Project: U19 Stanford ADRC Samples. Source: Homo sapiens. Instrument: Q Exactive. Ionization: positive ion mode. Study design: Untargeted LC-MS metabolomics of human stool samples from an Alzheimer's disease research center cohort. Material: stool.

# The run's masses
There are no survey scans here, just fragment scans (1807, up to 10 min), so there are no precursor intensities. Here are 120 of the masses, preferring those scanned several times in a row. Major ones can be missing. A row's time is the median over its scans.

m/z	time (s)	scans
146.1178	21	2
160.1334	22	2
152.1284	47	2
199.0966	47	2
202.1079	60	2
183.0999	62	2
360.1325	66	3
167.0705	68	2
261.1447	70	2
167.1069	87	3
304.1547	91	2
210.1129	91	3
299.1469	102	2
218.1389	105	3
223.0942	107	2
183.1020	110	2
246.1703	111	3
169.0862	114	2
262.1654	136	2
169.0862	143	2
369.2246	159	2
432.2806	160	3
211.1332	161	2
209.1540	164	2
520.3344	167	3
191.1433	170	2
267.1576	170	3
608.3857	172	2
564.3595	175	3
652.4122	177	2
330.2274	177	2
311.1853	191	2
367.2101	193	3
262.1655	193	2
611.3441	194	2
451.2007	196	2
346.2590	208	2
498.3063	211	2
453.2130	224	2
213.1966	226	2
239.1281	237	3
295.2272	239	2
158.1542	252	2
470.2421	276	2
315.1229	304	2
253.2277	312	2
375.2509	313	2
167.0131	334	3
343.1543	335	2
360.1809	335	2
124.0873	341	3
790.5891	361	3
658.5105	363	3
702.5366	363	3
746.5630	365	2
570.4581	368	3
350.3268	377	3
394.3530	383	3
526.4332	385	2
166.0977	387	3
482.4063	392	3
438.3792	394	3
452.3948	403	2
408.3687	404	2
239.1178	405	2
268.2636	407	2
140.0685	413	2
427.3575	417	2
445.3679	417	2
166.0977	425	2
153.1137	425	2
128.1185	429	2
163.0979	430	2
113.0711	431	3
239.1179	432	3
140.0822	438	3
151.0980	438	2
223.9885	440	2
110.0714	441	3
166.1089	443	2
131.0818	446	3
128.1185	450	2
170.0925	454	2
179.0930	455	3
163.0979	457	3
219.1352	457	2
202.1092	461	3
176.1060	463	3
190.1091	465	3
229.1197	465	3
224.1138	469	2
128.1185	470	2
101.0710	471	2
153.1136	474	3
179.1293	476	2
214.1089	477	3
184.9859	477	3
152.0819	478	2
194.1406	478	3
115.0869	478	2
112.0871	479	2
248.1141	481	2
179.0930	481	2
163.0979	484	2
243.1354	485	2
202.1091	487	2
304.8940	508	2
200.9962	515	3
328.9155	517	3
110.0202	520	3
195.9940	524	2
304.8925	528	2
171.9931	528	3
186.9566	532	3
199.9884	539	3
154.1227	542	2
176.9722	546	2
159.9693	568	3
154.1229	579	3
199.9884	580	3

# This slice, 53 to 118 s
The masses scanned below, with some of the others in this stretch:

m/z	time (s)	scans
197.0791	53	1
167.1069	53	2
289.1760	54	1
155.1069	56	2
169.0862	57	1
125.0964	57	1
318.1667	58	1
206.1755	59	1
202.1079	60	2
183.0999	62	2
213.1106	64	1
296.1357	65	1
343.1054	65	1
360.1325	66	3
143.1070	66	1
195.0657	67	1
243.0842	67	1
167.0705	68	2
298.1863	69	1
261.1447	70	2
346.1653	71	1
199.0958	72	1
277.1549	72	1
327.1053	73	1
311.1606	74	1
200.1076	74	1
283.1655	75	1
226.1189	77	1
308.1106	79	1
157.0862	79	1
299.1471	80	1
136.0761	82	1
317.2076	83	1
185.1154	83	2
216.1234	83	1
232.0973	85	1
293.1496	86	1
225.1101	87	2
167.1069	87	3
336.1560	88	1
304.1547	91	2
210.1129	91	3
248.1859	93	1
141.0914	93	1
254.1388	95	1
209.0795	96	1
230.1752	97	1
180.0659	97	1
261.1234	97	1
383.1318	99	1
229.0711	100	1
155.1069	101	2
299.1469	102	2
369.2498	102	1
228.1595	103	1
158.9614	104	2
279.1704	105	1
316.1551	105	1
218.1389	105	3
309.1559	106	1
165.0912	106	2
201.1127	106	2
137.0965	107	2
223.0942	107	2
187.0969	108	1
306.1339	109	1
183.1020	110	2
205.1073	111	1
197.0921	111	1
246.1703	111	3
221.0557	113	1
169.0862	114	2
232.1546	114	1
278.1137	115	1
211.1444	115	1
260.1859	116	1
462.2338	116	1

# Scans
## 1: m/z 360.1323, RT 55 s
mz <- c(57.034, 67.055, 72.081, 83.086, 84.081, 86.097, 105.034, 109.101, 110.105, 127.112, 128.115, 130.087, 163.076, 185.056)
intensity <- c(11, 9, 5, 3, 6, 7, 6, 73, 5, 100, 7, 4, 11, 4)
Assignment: Ion formula probably C12H26NO9S+. Another ion of the same compound would help confirm this. Confidence 0.53.
Fragment ions:
57.034 C3H5O+
67.055 C5H7+
105.034 C7H5O+
109.101 C8H13+
127.112 C8H15O+
163.076 C10H11O2+

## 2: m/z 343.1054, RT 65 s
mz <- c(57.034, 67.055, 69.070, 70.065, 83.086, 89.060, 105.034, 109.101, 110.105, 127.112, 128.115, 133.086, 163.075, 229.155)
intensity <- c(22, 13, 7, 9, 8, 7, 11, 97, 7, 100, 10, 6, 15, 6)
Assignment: Ion formula probably C12H23O9S+. Another ion of the same compound would help confirm this. Confidence 0.71.
Fragment ions:
57.034 C3H5O+
67.055 C5H7+
69.070 C5H9+
83.086 C6H11+
89.060 C4H9O2+
105.034 C7H5O+
109.101 C8H13+
127.112 C8H15O+
133.086 C6H13O3+
163.075 C10H11O2+

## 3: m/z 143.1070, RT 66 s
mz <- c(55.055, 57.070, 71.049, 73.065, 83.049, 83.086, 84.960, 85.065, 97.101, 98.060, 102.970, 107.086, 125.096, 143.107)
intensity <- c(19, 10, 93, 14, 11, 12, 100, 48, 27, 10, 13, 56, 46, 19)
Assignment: Ion C8H15O2+, likely [M+H]+ of C8H14O2; structure open. Confidence 0.87.
Fragment ions:
55.055 C4H7+ (loss of C4H8O2)
57.070 C4H9+ (loss of C4H6O2)
71.049 C4H7O+ (loss of C4H8O)
73.065 C4H9O+ (loss of C4H6O)
83.049 C5H7O+ (loss of C3H8O)
83.086 C6H11+ (loss of C2H4O2)
85.065 C5H9O+ (loss of C3H6O)
97.101 C7H13+ (loss of CH2O2)
107.086 C8H11+ (loss of 2 H2O)
125.096 C8H13O+ (loss of H2O)
143.107 precursor

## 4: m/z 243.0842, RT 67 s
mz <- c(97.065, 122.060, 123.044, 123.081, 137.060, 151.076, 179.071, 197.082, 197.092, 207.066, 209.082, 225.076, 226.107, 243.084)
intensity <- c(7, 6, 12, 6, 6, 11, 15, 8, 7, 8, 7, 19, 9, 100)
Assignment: Fragments with one fitting formula: 122.060 C7H8NO+, 97.065 C6H9O+.

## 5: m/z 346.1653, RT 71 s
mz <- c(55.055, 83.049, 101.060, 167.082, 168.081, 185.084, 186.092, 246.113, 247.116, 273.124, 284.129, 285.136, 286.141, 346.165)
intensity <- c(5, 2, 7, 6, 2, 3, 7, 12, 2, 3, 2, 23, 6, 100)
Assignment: Ion formula C19H24NO5+; adduct and structure open. This scan alone may not settle the call. Confidence 0.90.
Fragment ions:
55.055 C4H7+
83.049 C5H7O+
101.060 C5H9O2+
168.081 C12H10N+
185.084 C12H11NO+•
186.092 C12H12NO+
246.113 C14H16NO3+
284.129 C17H18NO3+ (loss of C2H6O2)
285.136 C17H19NO3+•
346.165 precursor

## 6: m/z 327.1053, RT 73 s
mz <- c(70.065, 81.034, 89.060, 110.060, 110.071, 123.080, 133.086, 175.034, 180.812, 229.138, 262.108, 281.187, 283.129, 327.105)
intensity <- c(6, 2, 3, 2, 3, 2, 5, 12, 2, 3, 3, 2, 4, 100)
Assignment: Fragments with one fitting formula: 133.086 C6H13O3+, 110.071 C5H8N3+, 110.060 C6H8NO+, 89.060 C4H9O2+, 81.034 C5H5O+, 70.065 C4H8N+. Possible markers: 133.086 (polyethylene glycol unit), 110.071 (histidine immonium), 89.060 (polyethylene glycol unit). Ranked ion formulas (unconfirmed): C11H15N6O6+ 0.13.

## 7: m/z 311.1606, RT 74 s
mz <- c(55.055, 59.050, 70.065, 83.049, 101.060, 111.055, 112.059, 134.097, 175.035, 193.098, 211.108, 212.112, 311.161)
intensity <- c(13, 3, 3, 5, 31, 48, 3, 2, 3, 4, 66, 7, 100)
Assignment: Ion formula C15H23N2O5+; adduct and structure open. Confidence 0.93. Class: Carboxylic acids and derivatives. This scan alone may not settle the call.
Fragment ions:
55.055 C4H7+
59.050 C3H7O+
70.065 C4H8N+
83.049 C5H7O+
101.060 C5H9O2+
111.055 C5H7N2O+
175.035 C5H7N2O5+
193.098 C10H13N2O2+
211.108 C10H15N2O3+
311.161 precursor

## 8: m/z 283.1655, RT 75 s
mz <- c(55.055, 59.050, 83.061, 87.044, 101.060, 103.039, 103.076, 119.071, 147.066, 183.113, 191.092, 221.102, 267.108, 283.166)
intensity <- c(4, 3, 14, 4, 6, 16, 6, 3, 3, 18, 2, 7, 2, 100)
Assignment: Ion formula probably C14H23N2O4+. Another ion of the same compound would help confirm this. Confidence 0.83.
Fragment ions:
55.055 C4H7+
59.050 C3H7O+
83.061 C4H7N2+
87.044 C4H7O2+
101.060 C5H9O2+
103.039 C4H7O3+
103.076 C5H11O2+
119.071 C5H11O3+
147.066 C6H11O4+
183.113 C9H15N2O2+
283.166 precursor

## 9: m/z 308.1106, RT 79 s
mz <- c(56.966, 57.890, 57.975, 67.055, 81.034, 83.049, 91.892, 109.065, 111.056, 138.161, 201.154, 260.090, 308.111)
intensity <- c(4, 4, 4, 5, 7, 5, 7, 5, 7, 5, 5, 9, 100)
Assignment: Ion formula probably C13H19NNaO6+. This scan alone may not settle the call.

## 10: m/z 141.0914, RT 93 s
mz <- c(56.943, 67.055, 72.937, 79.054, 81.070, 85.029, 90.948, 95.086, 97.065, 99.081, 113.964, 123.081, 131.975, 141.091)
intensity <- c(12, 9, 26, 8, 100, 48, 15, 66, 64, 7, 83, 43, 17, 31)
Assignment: Ion formula C8H13O2+; adduct and structure open. Confidence 1.00.
Fragment ions:
67.055 C5H7+ (loss of C3H6O2)
79.054 C6H7+ (loss of C2H6O2)
81.070 C6H9+ (loss of C2H4O2)
85.029 C4H5O2+ (loss of C4H8)
95.086 C7H11+ (loss of CH2O2)
97.065 C6H9O+ (loss of C2H4O)
99.081 C6H11O+ (loss of C2H2O)
123.081 C8H11O+ (loss of H2O)
141.091 precursor

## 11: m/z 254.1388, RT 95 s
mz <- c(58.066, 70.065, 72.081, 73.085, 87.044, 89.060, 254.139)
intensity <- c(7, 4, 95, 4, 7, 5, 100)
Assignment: Ion formula C13H20NO4+; adduct and structure open. Confidence 0.90.
Structure candidates for C13H19NO4 [M+H]+, most likely first:
4-[2-(dimethylamino)ethoxy]-3,5-dimethoxybenzaldehyde, COc1cc(C=O)cc(OC)c1OCCN(C)C, p=0.10
none of these, p=0.90
Fragment ions:
58.066 C3H8N+
70.065 C4H8N+
72.081 C4H10N+
87.044 C4H7O2+
89.060 C4H9O2+
254.139 precursor

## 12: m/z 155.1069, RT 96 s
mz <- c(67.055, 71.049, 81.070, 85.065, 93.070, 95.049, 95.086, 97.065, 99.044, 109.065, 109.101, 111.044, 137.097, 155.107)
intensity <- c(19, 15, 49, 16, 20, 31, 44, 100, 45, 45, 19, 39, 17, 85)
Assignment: Ion formula C9H15O2+; adduct and structure open. Confidence 1.00.
Fragment ions:
67.055 C5H7+ (loss of C4H8O2)
71.049 C4H7O+ (loss of C5H8O)
81.070 C6H9+ (loss of C3H6O2)
85.065 C5H9O+ (loss of C4H6O)
93.070 C7H9+ (loss of C2H6O2)
95.049 C6H7O+ (loss of C3H8O)
95.086 C7H11+ (loss of C2H4O2)
97.065 C6H9O+ (loss of C3H6O)
99.044 C5H7O2+ (loss of C4H8)
109.065 C7H9O+ (loss of C2H6O)
109.101 C8H13+ (loss of CH2O2)
111.044 C6H7O2+ (loss of C3H8)
137.097 C9H13O+ (loss of H2O)
155.107 precursor

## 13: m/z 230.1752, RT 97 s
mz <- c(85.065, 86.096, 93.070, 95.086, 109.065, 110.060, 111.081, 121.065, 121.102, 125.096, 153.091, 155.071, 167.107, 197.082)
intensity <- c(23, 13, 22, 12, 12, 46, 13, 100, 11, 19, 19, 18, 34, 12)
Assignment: Ion formula C12H24NO3+; adduct and structure open. Confidence 1.00.
Fragment ions:
85.065 C5H9O+
93.070 C7H9+
95.086 C7H11+
109.065 C7H9O+
111.081 C7H11O+
121.065 C8H9O+
121.102 C9H13+
125.096 C8H13O+
153.091 C9H13O2+
167.107 C10H15O2+

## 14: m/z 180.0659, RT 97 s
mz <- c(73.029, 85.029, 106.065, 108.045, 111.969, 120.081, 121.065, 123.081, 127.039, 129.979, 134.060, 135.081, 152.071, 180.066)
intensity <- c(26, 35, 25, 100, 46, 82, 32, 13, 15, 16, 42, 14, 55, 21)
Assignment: Ion formula C9H10NO3+; adduct and structure open. Confidence 0.98.
Structure candidates, most likely first:
2-[2-formyl-5-(hydroxymethyl)pyrrol-1-yl]propanoic acid, CC(C(=O)O)n1c(C=O)ccc1CO as [M+H-H2O]+ (in silico), p=0.09
CC1C(=O)OCc2ccc(C=O)n21 as [M+H]+, p=0.08
none of these, p=0.83
Fragment ions:
73.029 C3H5O2+
85.029 C4H5O2+ (loss of C5H5NO)
106.065 C7H8N+ (loss of C2H2O3)
108.045 C6H6NO+ (loss of C3H4O2)
121.065 C8H9O+ (loss of CHNO2)
127.039 C6H7O3+ (loss of C3H3N)
134.060 C8H8NO+ (loss of CH2O2)
152.071 C8H10NO2+ (loss of CO)
180.066 precursor

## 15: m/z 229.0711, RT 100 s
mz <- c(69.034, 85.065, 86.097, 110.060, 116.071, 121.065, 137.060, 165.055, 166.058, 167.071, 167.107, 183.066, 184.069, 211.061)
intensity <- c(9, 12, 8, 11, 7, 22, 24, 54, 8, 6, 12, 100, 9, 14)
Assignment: Ion C10H13O6+, likely [M+H]+ of C10H12O6; structure open. Confidence 0.93.
Structure candidates for C10H12O6 [M+H]+, most likely first:
CC1(C(=O)O)C=C(O)C(C)(C(=O)O)C=C1O, p=0.20
O=C(O)C1CC2(C(=O)O)C=CC(O)C(C2)O1, p=0.17
none of these, p=0.63
Fragment ions:
69.034 C4H5O+
85.065 C5H9O+
121.065 C8H9O+
137.060 C8H9O2+ (loss of C2H4O4)
165.055 C9H9O3+ (loss of CH2O2 + H2O)
167.071 C9H11O3+ (loss of CH2O3)
183.066 C9H11O4+ (loss of CH2O2)
211.061 C10H11O5+ (loss of H2O)

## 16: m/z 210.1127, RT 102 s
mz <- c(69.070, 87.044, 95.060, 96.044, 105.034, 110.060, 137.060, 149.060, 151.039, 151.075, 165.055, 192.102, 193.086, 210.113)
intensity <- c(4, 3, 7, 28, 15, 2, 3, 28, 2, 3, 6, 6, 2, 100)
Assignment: Ion formula C11H16NO3+; adduct and structure open. Confidence 0.98.
Fragment ions:
69.070 C5H9+
87.044 C4H7O2+
96.044 C5H6NO+
105.034 C7H5O+
110.060 C6H8NO+
137.060 C8H9O2+ (loss of C3H7NO)
149.060 C9H9O2+ (loss of C2H7NO)
151.039 C8H7O3+ (loss of C3H9N)
151.075 C9H11O2+ (loss of C2H5NO)
165.055 C9H9O3+ (loss of C2H7N)
192.102 C11H14NO2+ (loss of H2O)
193.086 C11H13O3+ (loss of NH3)
210.113 precursor

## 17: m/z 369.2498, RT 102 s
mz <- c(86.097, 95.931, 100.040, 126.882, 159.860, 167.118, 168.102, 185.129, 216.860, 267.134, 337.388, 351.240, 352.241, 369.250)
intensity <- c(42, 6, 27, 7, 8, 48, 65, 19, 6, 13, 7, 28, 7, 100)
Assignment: Ion formula C18H33N4O4+; adduct and structure open. Confidence 1.00. Class: Lactams.
Fragment ions:
86.097 C5H12N+
100.040 C4H6NO2+
167.118 C9H15N2O+
168.102 C9H14NO2+
185.129 C9H17N2O2+
267.134 C13H19N2O4+
351.240 C18H31N4O3+ (loss of H2O)
369.250 precursor

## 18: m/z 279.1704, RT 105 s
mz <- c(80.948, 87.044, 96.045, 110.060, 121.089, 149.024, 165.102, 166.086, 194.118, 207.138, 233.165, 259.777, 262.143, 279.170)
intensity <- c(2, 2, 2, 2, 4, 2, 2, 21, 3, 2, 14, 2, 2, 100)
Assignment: Ion C15H23N2O3+, likely [M+H]+ of C15H22N2O3; structure open. Confidence 0.81. Class: Carboxylic acids and derivatives.
Fragment ions:
87.044 C4H7O2+
96.045 C5H6NO+
110.060 C6H8NO+
121.089 C8H11N+•
149.024 C8H5O3+
165.102 C9H13N2O+
166.086 C9H12NO2+
194.118 C11H16NO2+ (loss of C4H7NO)
207.138 C13H19O2+ (loss of C2H4N2O)
233.165 C14H21N2O+ (loss of CH2O2)
262.143 C15H20NO3+ (loss of NH3)
279.170 precursor

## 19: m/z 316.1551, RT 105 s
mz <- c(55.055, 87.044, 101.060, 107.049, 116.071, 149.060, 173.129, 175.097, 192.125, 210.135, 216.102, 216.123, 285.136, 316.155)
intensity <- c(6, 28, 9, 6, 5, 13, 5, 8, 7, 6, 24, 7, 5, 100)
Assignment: Ion formula C18H22NO4+; adduct and structure open. Confidence 0.91.
Fragment ions:
55.055 C4H7+
87.044 C4H7O2+
101.060 C5H9O2+
107.049 C7H7O+
116.071 C5H10NO2+
149.060 C9H9O2+
175.097 C8H15O4+
216.102 C13H14NO2+
216.123 C10H18NO4+
285.136 C17H19NO3+•
316.155 precursor

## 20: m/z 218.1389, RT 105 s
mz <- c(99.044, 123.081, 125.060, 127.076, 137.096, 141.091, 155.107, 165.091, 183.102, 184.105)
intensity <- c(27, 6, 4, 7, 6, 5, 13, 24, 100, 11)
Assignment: Ion C10H20NO4+, likely [M+NH4]+ of C10H16O4; structure open. Confidence 0.99.
Structure candidates for C10H16O4 [M+NH4]+, most likely first:
6,9-dioxo-decanoic acid, CC(=O)CCC(=O)CCCCC(=O)O, p=0.18
none of these, p=0.82
Fragment ions:
99.044 C5H7O2+
123.081 C8H11O+
127.076 C7H11O2+ (loss of C3H9NO2)
137.096 C9H13O+
141.091 C8H13O2+ (loss of C2H7NO2)
155.107 C9H15O2+ (loss of CH5NO2)
165.091 C10H13O2+ (loss of 2 H2O + NH3)
183.102 C10H15O3+ (loss of H2O + NH3)

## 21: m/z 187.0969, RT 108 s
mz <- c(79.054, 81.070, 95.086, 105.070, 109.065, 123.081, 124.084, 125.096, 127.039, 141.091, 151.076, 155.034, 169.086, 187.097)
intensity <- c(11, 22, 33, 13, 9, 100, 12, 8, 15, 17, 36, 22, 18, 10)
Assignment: Ion formula C9H15O4+; adduct and structure open. Confidence 1.00.
Fragment ions:
79.054 C6H7+
81.070 C6H9+
95.086 C7H11+ (loss of C2H4O4)
105.070 C8H9+
109.065 C7H9O+ (loss of C2H6O3)
123.081 C8H11O+ (loss of CH2O2 + H2O)
125.096 C8H13O+ (loss of CH2O3)
127.039 C6H7O3+ (loss of C3H8O)
141.091 C8H13O2+ (loss of CH2O2)
151.076 C9H11O2+ (loss of 2 H2O)
169.086 C9H13O3+ (loss of H2O)
187.097 precursor

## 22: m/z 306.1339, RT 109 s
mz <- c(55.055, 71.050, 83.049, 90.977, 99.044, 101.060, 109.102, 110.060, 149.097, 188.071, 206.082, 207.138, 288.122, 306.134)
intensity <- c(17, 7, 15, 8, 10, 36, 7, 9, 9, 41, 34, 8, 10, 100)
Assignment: Ion formula C16H20NO5+; adduct and structure open. Confidence 0.90.
Fragment ions:
55.055 C4H7+
71.050 C4H7O+
83.049 C5H7O+
99.044 C5H7O2+
101.060 C5H9O2+
109.102 C8H13+
110.060 C6H8NO+
149.097 C10H13O+
188.071 C11H10NO2+
206.082 C11H12NO3+
207.138 C13H19O2+ (loss of C3HNO3)
288.122 C16H18NO4+ (loss of H2O)
306.134 precursor

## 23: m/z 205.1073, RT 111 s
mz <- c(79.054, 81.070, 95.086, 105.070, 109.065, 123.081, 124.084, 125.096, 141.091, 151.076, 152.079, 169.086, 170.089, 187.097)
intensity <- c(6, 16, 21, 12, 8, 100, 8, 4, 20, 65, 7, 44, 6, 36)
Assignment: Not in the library, but it fragments like Hydroxysebacic acid (O=C(O)CCCCCCC(O)CC(=O)O) offset by -14.0157 = -CH2. Formula C9H16O5, [M+H]+. The formula is firmer than the structure.
Fragment ions:
79.054 C6H7+
81.070 C6H9+
95.086 C7H11+
105.070 C8H9+
109.065 C7H9O+
123.081 C8H11O+
141.091 C8H13O2+ (loss of CH2O2 + H2O)
151.076 C9H11O2+ (loss of 3 H2O)
169.086 C9H13O3+ (loss of 2 H2O)
187.097 C9H15O4+ (loss of H2O)

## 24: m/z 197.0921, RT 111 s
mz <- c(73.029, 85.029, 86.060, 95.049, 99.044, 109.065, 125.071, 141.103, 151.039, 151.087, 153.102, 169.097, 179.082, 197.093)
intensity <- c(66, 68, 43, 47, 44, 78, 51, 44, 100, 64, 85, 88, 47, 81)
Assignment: Ion formula C9H13N2O3+; adduct and structure open. Confidence 0.97.
Fragment ions:
73.029 C3H5O2+
85.029 C4H5O2+
86.060 C4H8NO+
95.049 C6H7O+
99.044 C5H7O2+ (loss of C4H6N2O)
109.065 C7H9O+ (loss of C2H4N2O2)
125.071 C6H9N2O+ (loss of C3H4O2)
141.103 C7H13N2O+ (loss of C2O2)
151.039 C8H7O3+ (loss of CH6N2)
151.087 C8H11N2O+ (loss of CH2O2)
153.102 C8H13N2O+ (loss of CO2)
169.097 C8H13N2O2+ (loss of CO)
179.082 C9H11N2O2+ (loss of H2O)
197.093 precursor

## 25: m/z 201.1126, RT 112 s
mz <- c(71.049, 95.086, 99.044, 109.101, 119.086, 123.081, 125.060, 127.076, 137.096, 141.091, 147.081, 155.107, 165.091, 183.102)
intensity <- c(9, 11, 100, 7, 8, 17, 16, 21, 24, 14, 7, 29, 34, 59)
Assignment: Appears at about the same time as scan 20, and together they fit one molecule, C10H16O4, as [M+NH4]+ there and [M+H]+ here. That would make the ion C10H17O4+.
Fragment ions:
71.049 C4H7O+
95.086 C7H11+
99.044 C5H7O2+
109.101 C8H13+ (loss of C2H4O4)
119.086 C9H11+
123.081 C8H11O+ (loss of C2H6O3)
125.060 C7H9O2+ (loss of C3H8O2)
127.076 C7H11O2+ (loss of C3H6O2)
137.096 C9H13O+ (loss of CH2O2 + H2O)
141.091 C8H13O2+ (loss of C2H4O2)
147.081 C10H11O+ (loss of 3 H2O)
155.107 C9H15O2+ (loss of CH2O2)
165.091 C10H13O2+ (loss of 2 H2O)
183.102 C10H15O3+ (loss of H2O)

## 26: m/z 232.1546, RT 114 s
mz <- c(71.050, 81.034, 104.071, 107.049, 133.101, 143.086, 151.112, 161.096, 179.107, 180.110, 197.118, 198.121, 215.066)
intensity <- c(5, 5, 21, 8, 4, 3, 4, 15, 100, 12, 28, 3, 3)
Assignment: Ion formula C11H22NO4+; adduct and structure open. Confidence 1.00.
Fragment ions:
71.050 C4H7O+
81.034 C5H5O+
107.049 C7H7O+
161.096 C11H13O+
179.107 C11H15O2+ (loss of 2 H2O + NH3)
197.118 C11H17O3+ (loss of H2O + NH3)

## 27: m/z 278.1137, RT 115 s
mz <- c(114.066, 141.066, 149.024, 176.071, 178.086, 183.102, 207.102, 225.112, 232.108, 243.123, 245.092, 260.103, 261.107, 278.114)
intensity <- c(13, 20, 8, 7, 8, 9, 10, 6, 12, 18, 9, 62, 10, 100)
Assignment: Ion formula C13H16N3O4+; adduct and structure open. Confidence 0.95.
Fragment ions:
114.066 C4H8N3O+
141.066 C6H9N2O2+
149.024 C8H5O3+
176.071 C10H10NO2+
178.086 C10H12NO2+
183.102 C10H15O3+ (loss of C3HN3O)
207.102 C12H15O3+ (loss of CHN3O)
225.112 C10H15N3O3+•
232.108 C12H14N3O2+ (loss of CH2O2)
260.103 C13H14N3O3+ (loss of H2O)
278.114 precursor

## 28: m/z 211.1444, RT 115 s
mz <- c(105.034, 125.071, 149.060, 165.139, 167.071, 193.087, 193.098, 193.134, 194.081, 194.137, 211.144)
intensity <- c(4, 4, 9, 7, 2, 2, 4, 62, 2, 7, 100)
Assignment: Ion formula C11H19N2O2+; adduct and structure open. Confidence 1.00.
Fragment ions:
105.034 C7H5O+
125.071 C6H9N2O+ (loss of C5H10O)
165.139 C10H17N2+ (loss of CH2O2)
193.134 C11H17N2O+ (loss of H2O)
211.144 precursor

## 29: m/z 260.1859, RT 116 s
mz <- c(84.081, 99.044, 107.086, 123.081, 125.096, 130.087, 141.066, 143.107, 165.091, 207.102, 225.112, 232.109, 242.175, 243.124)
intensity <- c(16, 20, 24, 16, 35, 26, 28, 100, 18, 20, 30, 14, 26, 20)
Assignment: Ion formula C13H26NO4+; adduct and structure open. Confidence 0.93.
Fragment ions:
84.081 C5H10N+
99.044 C5H7O2+
107.086 C8H11+
123.081 C8H11O+
125.096 C8H13O+
130.087 C6H12NO2+
143.107 C8H15O2+
165.091 C10H13O2+
242.175 C13H24NO3+ (loss of H2O)

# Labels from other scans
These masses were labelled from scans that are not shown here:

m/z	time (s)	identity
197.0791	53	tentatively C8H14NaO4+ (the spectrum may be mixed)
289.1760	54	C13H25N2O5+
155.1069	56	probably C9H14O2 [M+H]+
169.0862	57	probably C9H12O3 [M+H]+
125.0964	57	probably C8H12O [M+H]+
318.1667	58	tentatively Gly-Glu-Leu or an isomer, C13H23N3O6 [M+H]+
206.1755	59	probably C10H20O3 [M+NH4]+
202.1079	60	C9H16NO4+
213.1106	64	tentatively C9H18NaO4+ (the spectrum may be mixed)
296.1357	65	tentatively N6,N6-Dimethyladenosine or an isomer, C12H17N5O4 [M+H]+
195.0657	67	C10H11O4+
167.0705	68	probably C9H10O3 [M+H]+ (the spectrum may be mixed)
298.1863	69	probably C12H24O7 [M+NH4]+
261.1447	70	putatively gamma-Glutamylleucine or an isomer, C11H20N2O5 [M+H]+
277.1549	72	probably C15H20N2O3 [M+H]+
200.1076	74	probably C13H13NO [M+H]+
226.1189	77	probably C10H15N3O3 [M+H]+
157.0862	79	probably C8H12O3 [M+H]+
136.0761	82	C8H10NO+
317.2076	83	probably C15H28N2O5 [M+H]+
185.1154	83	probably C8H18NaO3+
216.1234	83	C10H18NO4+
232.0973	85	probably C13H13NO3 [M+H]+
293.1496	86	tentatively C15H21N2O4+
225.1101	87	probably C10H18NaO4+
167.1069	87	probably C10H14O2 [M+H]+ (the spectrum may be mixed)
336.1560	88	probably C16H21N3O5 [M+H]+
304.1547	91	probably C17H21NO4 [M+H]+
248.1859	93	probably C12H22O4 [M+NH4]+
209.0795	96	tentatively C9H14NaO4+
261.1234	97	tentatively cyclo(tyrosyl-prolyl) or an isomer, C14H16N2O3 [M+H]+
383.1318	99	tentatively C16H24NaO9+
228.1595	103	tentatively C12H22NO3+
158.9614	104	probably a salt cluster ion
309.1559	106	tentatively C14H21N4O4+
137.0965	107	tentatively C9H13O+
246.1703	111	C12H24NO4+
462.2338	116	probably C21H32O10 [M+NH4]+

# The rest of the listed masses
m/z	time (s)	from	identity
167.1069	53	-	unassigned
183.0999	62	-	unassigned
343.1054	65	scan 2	tentatively C12H23O9S+
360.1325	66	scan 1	tentatively C12H26NO9S+
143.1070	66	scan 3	probably C8H14O2 [M+H]+
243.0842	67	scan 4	unassigned
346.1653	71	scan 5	probably C19H24NO5+
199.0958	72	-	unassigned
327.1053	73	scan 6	unassigned
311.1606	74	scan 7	probably C15H23N2O5+
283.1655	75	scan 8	tentatively C14H23N2O4+
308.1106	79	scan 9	tentatively C13H19NNaO6+
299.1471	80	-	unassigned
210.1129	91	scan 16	C11H16NO3+
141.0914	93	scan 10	C8H13O2+
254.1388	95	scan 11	C13H20NO4+
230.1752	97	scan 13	C12H24NO3+
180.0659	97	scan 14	C9H10NO3+
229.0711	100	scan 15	probably C10H12O6 [M+H]+
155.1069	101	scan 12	C9H15O2+
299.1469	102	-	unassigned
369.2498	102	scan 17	C18H33N4O4+
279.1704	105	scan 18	probably C15H22N2O3 [M+H]+
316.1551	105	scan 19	C18H22NO4+
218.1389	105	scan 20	probably C10H16O4 [M+NH4]+
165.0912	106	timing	probably [M+H-2H2O]+ of the molecule that gives 218.1389 (C10H16O4)
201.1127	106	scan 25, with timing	probably [M+H]+ of the molecule that gives 218.1389 (C10H16O4)
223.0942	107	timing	probably [M+Na]+ of the molecule that gives 218.1389 (C10H16O4)
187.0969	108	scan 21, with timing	probably [M+H-H2O]+ of the molecule that gives 205.1073 (C9H16O5)
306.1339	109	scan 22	C16H20NO5+
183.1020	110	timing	probably [M+H-H2O]+ of the molecule that gives 218.1389 (C10H16O4)
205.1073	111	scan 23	probably C9H16O5 [M+H]+
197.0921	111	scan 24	C9H13N2O3+
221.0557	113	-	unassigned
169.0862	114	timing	probably [M+H-2H2O]+ of the molecule that gives 205.1073 (C9H16O5)
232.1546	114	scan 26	C11H22NO4+
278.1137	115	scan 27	C13H16N3O4+
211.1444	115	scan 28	C11H19N2O2+
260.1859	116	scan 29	C13H26NO4+

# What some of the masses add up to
- At 105 s, 5 masses probably come from one molecule, C10H16O4: 218.1389 [M+NH4]+, 201.1127 [M+H]+, 223.0942 [M+Na]+, 183.1020 [M+H-H2O]+ and 165.0912 [M+H-2H2O]+.
- At 111 s, 3 masses probably come from one molecule, C9H16O5: 205.1073 [M+H]+, 187.0969 [M+H-H2O]+ and 169.0862 [M+H-2H2O]+.